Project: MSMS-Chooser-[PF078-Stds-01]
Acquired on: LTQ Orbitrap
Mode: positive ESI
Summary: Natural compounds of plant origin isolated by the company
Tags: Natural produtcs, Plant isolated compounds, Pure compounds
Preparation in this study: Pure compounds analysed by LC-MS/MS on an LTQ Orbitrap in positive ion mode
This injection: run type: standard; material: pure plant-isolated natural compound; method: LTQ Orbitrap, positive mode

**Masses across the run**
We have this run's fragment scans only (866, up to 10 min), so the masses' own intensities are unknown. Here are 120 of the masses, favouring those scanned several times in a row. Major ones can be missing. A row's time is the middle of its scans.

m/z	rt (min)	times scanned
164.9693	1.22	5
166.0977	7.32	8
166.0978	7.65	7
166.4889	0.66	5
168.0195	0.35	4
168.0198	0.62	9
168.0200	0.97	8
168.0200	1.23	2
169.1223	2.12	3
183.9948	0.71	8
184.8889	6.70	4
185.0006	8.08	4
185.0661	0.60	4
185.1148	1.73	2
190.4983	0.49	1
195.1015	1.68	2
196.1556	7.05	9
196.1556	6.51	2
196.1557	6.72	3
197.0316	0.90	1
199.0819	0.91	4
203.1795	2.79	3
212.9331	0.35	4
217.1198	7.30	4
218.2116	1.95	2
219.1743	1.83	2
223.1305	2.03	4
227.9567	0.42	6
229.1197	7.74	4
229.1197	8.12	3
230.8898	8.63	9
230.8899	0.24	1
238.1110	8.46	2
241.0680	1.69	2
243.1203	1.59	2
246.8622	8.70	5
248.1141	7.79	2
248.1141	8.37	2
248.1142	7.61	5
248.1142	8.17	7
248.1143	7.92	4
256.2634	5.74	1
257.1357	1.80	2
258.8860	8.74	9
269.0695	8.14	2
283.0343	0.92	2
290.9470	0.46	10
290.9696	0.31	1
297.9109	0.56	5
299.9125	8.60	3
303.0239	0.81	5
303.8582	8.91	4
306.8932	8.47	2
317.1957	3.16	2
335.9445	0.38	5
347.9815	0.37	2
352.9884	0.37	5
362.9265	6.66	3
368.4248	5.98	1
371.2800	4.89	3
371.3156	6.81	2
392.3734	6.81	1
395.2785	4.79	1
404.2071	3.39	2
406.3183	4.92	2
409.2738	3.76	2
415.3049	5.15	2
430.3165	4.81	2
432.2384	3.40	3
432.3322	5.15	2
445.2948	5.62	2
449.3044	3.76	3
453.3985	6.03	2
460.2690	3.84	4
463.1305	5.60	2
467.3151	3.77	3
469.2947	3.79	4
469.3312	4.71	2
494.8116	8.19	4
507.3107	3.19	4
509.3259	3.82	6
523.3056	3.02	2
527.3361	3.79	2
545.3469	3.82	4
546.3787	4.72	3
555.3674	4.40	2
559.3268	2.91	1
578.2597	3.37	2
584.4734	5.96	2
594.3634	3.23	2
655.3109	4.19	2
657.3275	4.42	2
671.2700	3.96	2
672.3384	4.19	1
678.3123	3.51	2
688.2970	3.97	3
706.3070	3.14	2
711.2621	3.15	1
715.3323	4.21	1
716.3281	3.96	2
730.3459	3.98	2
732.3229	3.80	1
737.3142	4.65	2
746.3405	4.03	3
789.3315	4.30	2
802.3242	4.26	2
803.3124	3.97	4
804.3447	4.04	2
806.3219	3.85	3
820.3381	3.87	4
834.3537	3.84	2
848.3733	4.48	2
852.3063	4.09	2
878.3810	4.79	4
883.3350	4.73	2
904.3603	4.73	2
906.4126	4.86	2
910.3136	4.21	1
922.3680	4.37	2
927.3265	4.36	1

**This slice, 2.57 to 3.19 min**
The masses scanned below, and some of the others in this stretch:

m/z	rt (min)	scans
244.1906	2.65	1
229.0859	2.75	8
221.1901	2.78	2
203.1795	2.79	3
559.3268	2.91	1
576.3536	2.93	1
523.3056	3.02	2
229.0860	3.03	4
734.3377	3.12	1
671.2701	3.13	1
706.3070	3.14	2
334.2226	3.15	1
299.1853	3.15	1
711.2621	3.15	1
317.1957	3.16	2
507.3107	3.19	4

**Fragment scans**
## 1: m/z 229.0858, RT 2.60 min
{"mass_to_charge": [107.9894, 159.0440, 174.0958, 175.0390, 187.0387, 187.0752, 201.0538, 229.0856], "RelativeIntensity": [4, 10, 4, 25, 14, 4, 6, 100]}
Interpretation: Composition C14H13O3+; not identified further. Estimated probability 1.00. Class: Coumarins and derivatives.
Candidates, with the chance of each:
CC1(C)Oc2ccc3ccc(=O)oc3c2CC1O as [M+H-H2O]+ 10%
Seselin, CC1(C)C=Cc2c(ccc3ccc(=O)oc23)O1 as [M+H]+ 5%
angenomalin, C=C(C)C1Cc2c(ccc3ccc(=O)oc23)O1 as [M+H]+ 4%
not listed 81%
Annotated peaks:
229.0856 = C14H13O3+ (precursor)
201.0538 = C12H9O3+ loss of C2H4
187.0752 = C12H11O2+ loss of C2H2O
187.0387 = C11H7O3+ loss of C3H6
175.0390 = C10H7O3+ loss of C4H6
159.0440 = C10H7O2+ loss of C4H6O

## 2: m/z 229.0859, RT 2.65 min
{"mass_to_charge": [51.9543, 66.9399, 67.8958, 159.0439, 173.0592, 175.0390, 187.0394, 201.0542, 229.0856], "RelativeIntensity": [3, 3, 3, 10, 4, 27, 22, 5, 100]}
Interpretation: Composition C14H13O3+; not identified further. Estimated probability 1.00. Class: Coumarins and derivatives.
Candidates, with the chance of each:
CC1(C)Oc2ccc3ccc(=O)oc3c2CC1O as [M+H-H2O]+ 10%
Seselin, CC1(C)C=Cc2c(ccc3ccc(=O)oc23)O1 as [M+H]+ 5%
angenomalin, C=C(C)C1Cc2c(ccc3ccc(=O)oc23)O1 as [M+H]+ 4%
not listed 81%
Annotated peaks:
229.0856 = C14H13O3+ (precursor)
201.0542 = C12H9O3+ loss of C2H4
187.0394 = C11H7O3+ loss of C3H6
175.0390 = C10H7O3+ loss of C4H6
173.0592 = C11H9O2+ loss of C3H4O
159.0439 = C10H7O2+ loss of C4H6O

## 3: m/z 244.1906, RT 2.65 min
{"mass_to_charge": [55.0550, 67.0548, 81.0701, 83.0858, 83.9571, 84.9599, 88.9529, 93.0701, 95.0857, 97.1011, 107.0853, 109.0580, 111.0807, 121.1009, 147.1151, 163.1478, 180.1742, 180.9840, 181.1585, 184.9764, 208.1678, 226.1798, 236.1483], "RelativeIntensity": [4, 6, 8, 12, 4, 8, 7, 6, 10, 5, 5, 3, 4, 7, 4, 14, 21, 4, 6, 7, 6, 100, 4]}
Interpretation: Ion C13H26NO3+, likely [M+H]+ of C13H25NO3; structure open. Estimated probability 0.95. Class: Fatty Acyls.
Candidates for C13H25NO3 [M+H]+, with the chance of each:
13-amino-13-oxotridecanoic acid, NC(=O)CCCCCCCCCCCC(=O)O (in silico) 21%
not listed 79%
Annotated peaks:
226.1798 = C13H24NO2+ loss of H2O
181.1585 = C12H21O+ loss of CH5NO2
180.1742 = C12H22N+ loss of CH2O2 + H2O
163.1478 = C12H19+
121.1009 = C9H13+
111.0807 = C7H11O+ loss of C6H15NO2
107.0853 = C8H11+
97.1011 = C7H13+ loss of C6H13NO3
95.0857 = C7H11+ loss of C6H15NO3
93.0701 = C7H9+
83.0858 = C6H11+ loss of C7H15NO3
81.0701 = C6H9+ loss of C7H17NO3
67.0548 = C5H7+ loss of C8H19NO3

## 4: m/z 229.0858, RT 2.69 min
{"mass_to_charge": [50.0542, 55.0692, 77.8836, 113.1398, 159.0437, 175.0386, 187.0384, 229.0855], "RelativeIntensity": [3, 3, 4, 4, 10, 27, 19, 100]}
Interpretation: Composition C14H13O3+; not identified further. Estimated probability 1.00. Class: Coumarins and derivatives.
Candidates, with the chance of each:
CC1(C)Oc2ccc3ccc(=O)oc3c2CC1O as [M+H-H2O]+ 10%
Seselin, CC1(C)C=Cc2c(ccc3ccc(=O)oc23)O1 as [M+H]+ 5%
angenomalin, C=C(C)C1Cc2c(ccc3ccc(=O)oc23)O1 as [M+H]+ 4%
not listed 81%
Annotated peaks:
229.0855 = C14H13O3+ (precursor)
187.0384 = C11H7O3+ loss of C3H6
175.0386 = C10H7O3+ loss of C4H6
159.0437 = C10H7O2+ loss of C4H6O

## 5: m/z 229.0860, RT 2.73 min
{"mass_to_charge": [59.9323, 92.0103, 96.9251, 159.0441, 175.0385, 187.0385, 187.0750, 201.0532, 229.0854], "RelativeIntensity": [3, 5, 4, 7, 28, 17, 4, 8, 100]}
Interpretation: Composition C14H13O3+; not identified further. Estimated probability 1.00. Class: Coumarins and derivatives.
Candidates, with the chance of each:
CC1(C)Oc2ccc3ccc(=O)oc3c2CC1O as [M+H-H2O]+ 10%
Seselin, CC1(C)C=Cc2c(ccc3ccc(=O)oc23)O1 as [M+H]+ 5%
angenomalin, C=C(C)C1Cc2c(ccc3ccc(=O)oc23)O1 as [M+H]+ 4%
not listed 81%
Annotated peaks:
229.0854 = C14H13O3+ (precursor)
201.0532 = C12H9O3+ loss of C2H4
187.0750 = C12H11O2+ loss of C2H2O
187.0385 = C11H7O3+ loss of C3H6
175.0385 = C10H7O3+ loss of C4H6
159.0441 = C10H7O2+ loss of C4H6O

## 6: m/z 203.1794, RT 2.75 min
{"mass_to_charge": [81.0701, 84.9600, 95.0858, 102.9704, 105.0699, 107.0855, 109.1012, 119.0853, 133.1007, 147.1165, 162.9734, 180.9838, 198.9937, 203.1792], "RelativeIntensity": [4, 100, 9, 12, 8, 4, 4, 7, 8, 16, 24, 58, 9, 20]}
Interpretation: Composition C15H23+; not identified further. Much of the strong signal is not assigned to this ion.

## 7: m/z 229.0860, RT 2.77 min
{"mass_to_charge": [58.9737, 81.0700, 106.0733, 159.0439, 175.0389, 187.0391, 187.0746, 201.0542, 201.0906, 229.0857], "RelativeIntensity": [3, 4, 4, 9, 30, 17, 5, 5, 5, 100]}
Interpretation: Composition C14H13O3+; not identified further. Estimated probability 1.00. Class: Coumarins and derivatives.
Candidates, with the chance of each:
CC1(C)Oc2ccc3ccc(=O)oc3c2CC1O as [M+H-H2O]+ 10%
Seselin, CC1(C)C=Cc2c(ccc3ccc(=O)oc23)O1 as [M+H]+ 5%
angenomalin, C=C(C)C1Cc2c(ccc3ccc(=O)oc23)O1 as [M+H]+ 4%
not listed 81%
Annotated peaks:
229.0857 = C14H13O3+ (precursor)
201.0906 = C13H13O2+ loss of CO
201.0542 = C12H9O3+ loss of C2H4
187.0746 = C12H11O2+ loss of C2H2O
187.0391 = C11H7O3+ loss of C3H6
175.0389 = C10H7O3+ loss of C4H6
159.0439 = C10H7O2+ loss of C4H6O
81.0700 = C6H9+ loss of C8H4O3

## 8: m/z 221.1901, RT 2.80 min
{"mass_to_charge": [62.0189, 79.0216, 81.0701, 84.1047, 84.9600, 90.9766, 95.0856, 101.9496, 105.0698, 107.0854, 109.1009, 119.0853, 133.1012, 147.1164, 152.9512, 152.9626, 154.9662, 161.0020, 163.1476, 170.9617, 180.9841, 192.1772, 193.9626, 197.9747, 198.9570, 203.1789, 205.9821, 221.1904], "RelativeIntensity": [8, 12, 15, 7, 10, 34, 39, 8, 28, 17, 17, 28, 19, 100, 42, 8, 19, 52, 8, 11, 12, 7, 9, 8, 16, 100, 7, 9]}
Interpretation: Composition C15H25O+; not identified further. Estimated probability 1.00.
Annotated peaks:
221.1904 = C15H25O+ (precursor)
203.1789 = C15H23+ loss of H2O
163.1476 = C12H19+ loss of C3H6O
147.1164 = C11H15+ loss of C4H10O
133.1012 = C10H13+ loss of C5H12O
119.0853 = C9H11+ loss of C6H14O
109.1009 = C8H13+ loss of C7H12O
107.0854 = C8H11+ loss of C7H14O
105.0698 = C8H9+ loss of C7H16O
95.0856 = C7H11+ loss of C8H14O
81.0701 = C6H9+ loss of C9H16O

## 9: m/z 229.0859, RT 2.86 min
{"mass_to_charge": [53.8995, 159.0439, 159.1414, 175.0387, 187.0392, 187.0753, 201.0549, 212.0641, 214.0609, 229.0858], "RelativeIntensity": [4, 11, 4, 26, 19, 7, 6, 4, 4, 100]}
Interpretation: Composition C14H13O3+; not identified further. Estimated probability 1.00. Class: Coumarins and derivatives.
Candidates, with the chance of each:
CC1(C)Oc2ccc3ccc(=O)oc3c2CC1O as [M+H-H2O]+ 10%
Seselin, CC1(C)C=Cc2c(ccc3ccc(=O)oc23)O1 as [M+H]+ 5%
angenomalin, C=C(C)C1Cc2c(ccc3ccc(=O)oc23)O1 as [M+H]+ 4%
not listed 81%
Annotated peaks:
229.0858 = C14H13O3+ (precursor)
214.0609 = C13H10O3+•
201.0549 = C12H9O3+ loss of C2H4
187.0753 = C12H11O2+ loss of C2H2O
187.0392 = C11H7O3+ loss of C3H6
175.0387 = C10H7O3+ loss of C4H6
159.0439 = C10H7O2+ loss of C4H6O

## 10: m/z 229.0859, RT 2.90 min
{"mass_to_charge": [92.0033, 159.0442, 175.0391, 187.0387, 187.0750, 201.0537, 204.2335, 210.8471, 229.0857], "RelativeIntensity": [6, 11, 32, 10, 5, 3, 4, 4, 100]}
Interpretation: Composition C14H13O3+; not identified further. Estimated probability 1.00. Class: Coumarins and derivatives.
Candidates, with the chance of each:
CC1(C)Oc2ccc3ccc(=O)oc3c2CC1O as [M+H-H2O]+ 10%
Seselin, CC1(C)C=Cc2c(ccc3ccc(=O)oc23)O1 as [M+H]+ 5%
angenomalin, C=C(C)C1Cc2c(ccc3ccc(=O)oc23)O1 as [M+H]+ 4%
not listed 81%
Annotated peaks:
229.0857 = C14H13O3+ (precursor)
201.0537 = C12H9O3+ loss of C2H4
187.0750 = C12H11O2+ loss of C2H2O
187.0387 = C11H7O3+ loss of C3H6
175.0391 = C10H7O3+ loss of C4H6
159.0442 = C10H7O2+ loss of C4H6O

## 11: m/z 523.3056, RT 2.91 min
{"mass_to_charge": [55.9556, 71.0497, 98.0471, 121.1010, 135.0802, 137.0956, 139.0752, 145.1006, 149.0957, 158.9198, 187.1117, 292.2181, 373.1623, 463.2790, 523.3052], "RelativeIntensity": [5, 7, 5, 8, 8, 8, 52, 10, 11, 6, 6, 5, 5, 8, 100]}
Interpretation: Tentative composition C32H43O6+. Estimated probability 0.78.
Annotated peaks:
523.3052 = C32H43O6+ (precursor)
373.1623 = C21H25O6+ loss of C11H18
292.2181 = C22H28+•
187.1117 = C13H15O+
149.0957 = C10H13O+
145.1006 = C11H13+
139.0752 = C8H11O2+
137.0956 = C9H13O+
135.0802 = C9H11O+
121.1010 = C9H13+
71.0497 = C4H7O+

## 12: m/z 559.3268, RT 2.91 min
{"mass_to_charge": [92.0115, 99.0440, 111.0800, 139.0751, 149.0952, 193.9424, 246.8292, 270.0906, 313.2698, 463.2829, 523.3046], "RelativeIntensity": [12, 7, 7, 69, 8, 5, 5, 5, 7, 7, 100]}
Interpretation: Tentative composition C32H47O8+. Estimated probability 0.74.
Annotated peaks:
523.3046 = C32H43O6+ loss of 2 H2O
463.2829 = C30H39O4+
149.0952 = C10H13O+
139.0751 = C8H11O2+
111.0800 = C7H11O+
99.0440 = C5H7O2+

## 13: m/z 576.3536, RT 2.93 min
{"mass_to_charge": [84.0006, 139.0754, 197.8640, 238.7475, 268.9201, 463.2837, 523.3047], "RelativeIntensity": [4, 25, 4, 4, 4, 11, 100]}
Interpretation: Tentative composition C32H50NO8+. Estimated probability 0.71.
Annotated peaks:
523.3047 = C32H43O6+ loss of 2 H2O + NH3
463.2837 = C30H39O4+
139.0754 = C8H11O2+

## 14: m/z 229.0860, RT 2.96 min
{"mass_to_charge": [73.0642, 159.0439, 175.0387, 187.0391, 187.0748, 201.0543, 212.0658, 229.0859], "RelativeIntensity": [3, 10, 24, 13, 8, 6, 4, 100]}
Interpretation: Composition C14H13O3+; not identified further. Estimated probability 1.00. Class: Coumarins and derivatives.
Candidates, with the chance of each:
CC1(C)Oc2ccc3ccc(=O)oc3c2CC1O as [M+H-H2O]+ 10%
Seselin, CC1(C)C=Cc2c(ccc3ccc(=O)oc23)O1 as [M+H]+ 5%
angenomalin, C=C(C)C1Cc2c(ccc3ccc(=O)oc23)O1 as [M+H]+ 4%
not listed 81%
Annotated peaks:
229.0859 = C14H13O3+ (precursor)
201.0543 = C12H9O3+ loss of C2H4
187.0748 = C12H11O2+ loss of C2H2O
187.0391 = C11H7O3+ loss of C3H6
175.0387 = C10H7O3+ loss of C4H6
159.0439 = C10H7O2+ loss of C4H6O

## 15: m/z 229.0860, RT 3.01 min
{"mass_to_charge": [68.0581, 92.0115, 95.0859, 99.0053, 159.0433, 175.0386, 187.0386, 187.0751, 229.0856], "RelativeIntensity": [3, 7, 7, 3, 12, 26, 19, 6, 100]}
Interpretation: Composition C14H13O3+; not identified further. Estimated probability 1.00. Class: Coumarins and derivatives.
Candidates, with the chance of each:
CC1(C)Oc2ccc3ccc(=O)oc3c2CC1O as [M+H-H2O]+ 10%
Seselin, CC1(C)C=Cc2c(ccc3ccc(=O)oc23)O1 as [M+H]+ 5%
angenomalin, C=C(C)C1Cc2c(ccc3ccc(=O)oc23)O1 as [M+H]+ 4%
not listed 81%
Annotated peaks:
229.0856 = C14H13O3+ (precursor)
187.0751 = C12H11O2+ loss of C2H2O
187.0386 = C11H7O3+ loss of C3H6
175.0386 = C10H7O3+ loss of C4H6
159.0433 = C10H7O2+ loss of C4H6O

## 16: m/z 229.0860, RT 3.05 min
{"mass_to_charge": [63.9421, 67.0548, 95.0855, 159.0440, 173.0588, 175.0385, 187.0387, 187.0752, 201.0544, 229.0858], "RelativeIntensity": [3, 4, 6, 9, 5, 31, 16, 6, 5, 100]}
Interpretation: Composition C14H13O3+; not identified further. Estimated probability 1.00. Class: Coumarins and derivatives.
Candidates, with the chance of each:
CC1(C)Oc2ccc3ccc(=O)oc3c2CC1O as [M+H-H2O]+ 10%
Seselin, CC1(C)C=Cc2c(ccc3ccc(=O)oc23)O1 as [M+H]+ 5%
angenomalin, C=C(C)C1Cc2c(ccc3ccc(=O)oc23)O1 as [M+H]+ 4%
not listed 81%
Annotated peaks:
229.0858 = C14H13O3+ (precursor)
201.0544 = C12H9O3+ loss of C2H4
187.0752 = C12H11O2+ loss of C2H2O
187.0387 = C11H7O3+ loss of C3H6
175.0385 = C10H7O3+ loss of C4H6
173.0588 = C11H9O2+ loss of C3H4O
159.0440 = C10H7O2+ loss of C4H6O
67.0548 = C5H7+ loss of C9H6O3

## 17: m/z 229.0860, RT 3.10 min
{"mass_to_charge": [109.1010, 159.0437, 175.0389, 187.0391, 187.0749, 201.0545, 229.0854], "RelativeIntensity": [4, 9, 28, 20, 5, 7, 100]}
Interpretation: Composition C14H13O3+; not identified further. Estimated probability 1.00. Class: Coumarins and derivatives.
Candidates, with the chance of each:
CC1(C)Oc2ccc3ccc(=O)oc3c2CC1O as [M+H-H2O]+ 10%
Seselin, CC1(C)C=Cc2c(ccc3ccc(=O)oc23)O1 as [M+H]+ 5%
angenomalin, C=C(C)C1Cc2c(ccc3ccc(=O)oc23)O1 as [M+H]+ 4%
not listed 81%
Annotated peaks:
229.0854 = C14H13O3+ (precursor)
201.0545 = C12H9O3+ loss of C2H4
187.0749 = C12H11O2+ loss of C2H2O
187.0391 = C11H7O3+ loss of C3H6
175.0389 = C10H7O3+ loss of C4H6
159.0437 = C10H7O2+ loss of C4H6O

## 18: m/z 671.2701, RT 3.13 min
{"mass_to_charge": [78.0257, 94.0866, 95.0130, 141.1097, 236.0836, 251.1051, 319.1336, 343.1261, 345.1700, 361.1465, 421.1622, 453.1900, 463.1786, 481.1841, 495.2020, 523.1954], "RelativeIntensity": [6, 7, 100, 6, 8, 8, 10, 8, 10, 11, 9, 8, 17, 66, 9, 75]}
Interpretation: Composition C35H43O13+; not identified further. Estimated probability 0.99.
Annotated peaks:
523.1954 = C29H31O9+ loss of C6H12O4
495.2020 = C28H31O8+ loss of C7H12O5
481.1841 = C27H29O8+ loss of C8H14O5
463.1786 = C20H31O12+
453.1900 = C26H29O7+
421.1622 = C25H25O6+
345.1700 = C20H25O5+
319.1336 = C21H19O3+
251.1051 = C17H15O2+
95.0130 = C5H3O2+

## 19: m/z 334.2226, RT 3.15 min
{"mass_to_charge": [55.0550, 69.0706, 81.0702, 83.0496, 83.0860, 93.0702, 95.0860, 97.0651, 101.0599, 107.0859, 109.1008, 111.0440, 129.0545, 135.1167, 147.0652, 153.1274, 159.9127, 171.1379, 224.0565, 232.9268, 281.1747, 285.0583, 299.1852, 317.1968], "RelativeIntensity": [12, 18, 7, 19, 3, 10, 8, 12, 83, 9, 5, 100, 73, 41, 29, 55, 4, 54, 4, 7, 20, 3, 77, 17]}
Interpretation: Ion C16H32NO6+, likely [M+NH4]+ of C16H28O6; structure open. Estimated probability 0.99.
Candidates for C16H28O6 [M+NH4]+, with the chance of each:
O=C(O)CCCCCCCCCOC(=O)CCCCC(=O)O (in silico) 17%
not listed 83%
Annotated peaks:
317.1968 = C16H29O6+ loss of NH3
299.1852 = C16H27O5+ loss of H2O + NH3
281.1747 = C16H25O4+ loss of 2 H2O + NH3
171.1379 = C10H19O2+ loss of C6H13NO4
153.1274 = C10H17O+ loss of C6H15NO5
147.0652 = C6H11O4+ loss of C10H21NO2
135.1167 = C10H15+
129.0545 = C6H9O3+
111.0440 = C6H7O2+
109.1008 = C8H13+
107.0859 = C8H11+
101.0599 = C5H9O2+
97.0651 = C6H9O+
95.0860 = C7H11+
93.0702 = C7H9+
83.0496 = C5H7O+
81.0702 = C6H9+
69.0706 = C5H9+
55.0550 = C4H7+

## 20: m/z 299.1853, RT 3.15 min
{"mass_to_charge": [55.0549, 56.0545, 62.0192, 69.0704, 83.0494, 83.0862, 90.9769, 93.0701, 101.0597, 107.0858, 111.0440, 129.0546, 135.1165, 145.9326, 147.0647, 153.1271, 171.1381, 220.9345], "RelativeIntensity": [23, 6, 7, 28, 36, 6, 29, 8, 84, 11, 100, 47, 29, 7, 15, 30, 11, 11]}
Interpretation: Elutes with scan 19, and the two masses fit one molecule, C16H28O6, as [M+NH4]+ there and [M+H-H2O]+ here. So this ion is probably C16H27O5+.
Annotated peaks:
171.1381 = C10H19O2+ loss of C6H8O3
153.1271 = C10H17O+ loss of C6H10O4
147.0647 = C6H11O4+ loss of C10H16O
135.1165 = C10H15+ loss of C6H12O5
129.0546 = C6H9O3+ loss of C10H18O2
111.0440 = C6H7O2+ loss of C10H20O3
107.0858 = C8H11+ loss of C8H16O5
101.0597 = C5H9O2+ loss of C11H18O3
93.0701 = C7H9+
83.0862 = C6H11+
83.0494 = C5H7O+
69.0704 = C5H9+
55.0549 = C4H7+

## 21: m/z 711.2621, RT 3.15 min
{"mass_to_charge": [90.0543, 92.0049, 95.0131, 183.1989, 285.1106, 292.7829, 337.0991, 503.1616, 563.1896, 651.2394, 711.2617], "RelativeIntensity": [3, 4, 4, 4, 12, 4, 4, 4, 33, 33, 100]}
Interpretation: Tentative composition C35H44NaO14+. Estimated probability 0.80.
Annotated peaks:
711.2617 = C35H44NaO14+ (precursor)
651.2394 = C33H40NaO12+ loss of C2H4O2
563.1896 = C29H32NaO10+ loss of C6H12O4
95.0131 = C5H3O2+

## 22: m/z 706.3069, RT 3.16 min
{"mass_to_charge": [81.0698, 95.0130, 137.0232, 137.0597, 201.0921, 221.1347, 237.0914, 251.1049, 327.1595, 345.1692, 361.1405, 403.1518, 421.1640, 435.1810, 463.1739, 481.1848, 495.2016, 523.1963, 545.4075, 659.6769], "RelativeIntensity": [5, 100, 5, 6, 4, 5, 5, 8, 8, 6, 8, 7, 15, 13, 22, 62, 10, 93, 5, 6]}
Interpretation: Ion C35H48NO14+, likely [M+NH4]+ of C35H44O14; structure open. Estimated probability 0.94.
Annotated peaks:
495.2016 = C28H31O8+
481.1848 = C27H29O8+
435.1810 = C26H27O6+
421.1640 = C25H25O6+
345.1692 = C20H25O5+
327.1595 = C20H23O4+
251.1049 = C17H15O2+
237.0914 = C16H13O2+
201.0921 = C13H13O2+
137.0597 = C8H9O2+
137.0232 = C7H5O3+
95.0130 = C5H3O2+
81.0698 = C6H9+

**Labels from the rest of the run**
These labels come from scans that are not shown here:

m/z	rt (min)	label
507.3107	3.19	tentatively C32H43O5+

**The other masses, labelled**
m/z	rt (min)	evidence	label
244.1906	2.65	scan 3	probably C13H25NO3 [M+H]+
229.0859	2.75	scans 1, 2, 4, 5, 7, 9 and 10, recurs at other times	C14H13O3+ (perhaps background, or a peak's tail)
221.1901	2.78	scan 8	C15H25O+
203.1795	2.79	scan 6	probably C15H23+ (the spectrum may be mixed)
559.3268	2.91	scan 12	tentatively C32H47O8+
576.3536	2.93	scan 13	tentatively C32H50NO8+
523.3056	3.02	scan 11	tentatively C32H43O6+
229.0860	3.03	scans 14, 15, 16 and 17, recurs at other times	C14H13O3+ (perhaps background, or a peak's tail)
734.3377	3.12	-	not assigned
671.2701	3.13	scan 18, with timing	probably [M+H-H2O]+ of the molecule that gives 706.3070 (C35H44O14)
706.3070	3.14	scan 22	probably C35H44O14 [M+NH4]+
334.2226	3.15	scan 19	probably C16H28O6 [M+NH4]+
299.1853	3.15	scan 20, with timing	probably [M+H-H2O]+ of the molecule that gives 334.2226 (C16H28O6)
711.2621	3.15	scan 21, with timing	probably [M+Na]+ of the molecule that gives 706.3070 (C35H44O14)
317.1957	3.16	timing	probably [M+H]+ of the molecule that gives 334.2226 (C16H28O6)

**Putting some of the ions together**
- At 3.14 min, 3 masses probably come from one molecule, C35H44O14: 706.3070 [M+NH4]+, 711.2621 [M+Na]+ and 671.2701 [M+H-H2O]+.
- At 3.15 min, 3 masses probably come from one molecule, C16H28O6: 334.2226 [M+NH4]+, 317.1957 [M+H]+ and 299.1853 [M+H-H2O]+.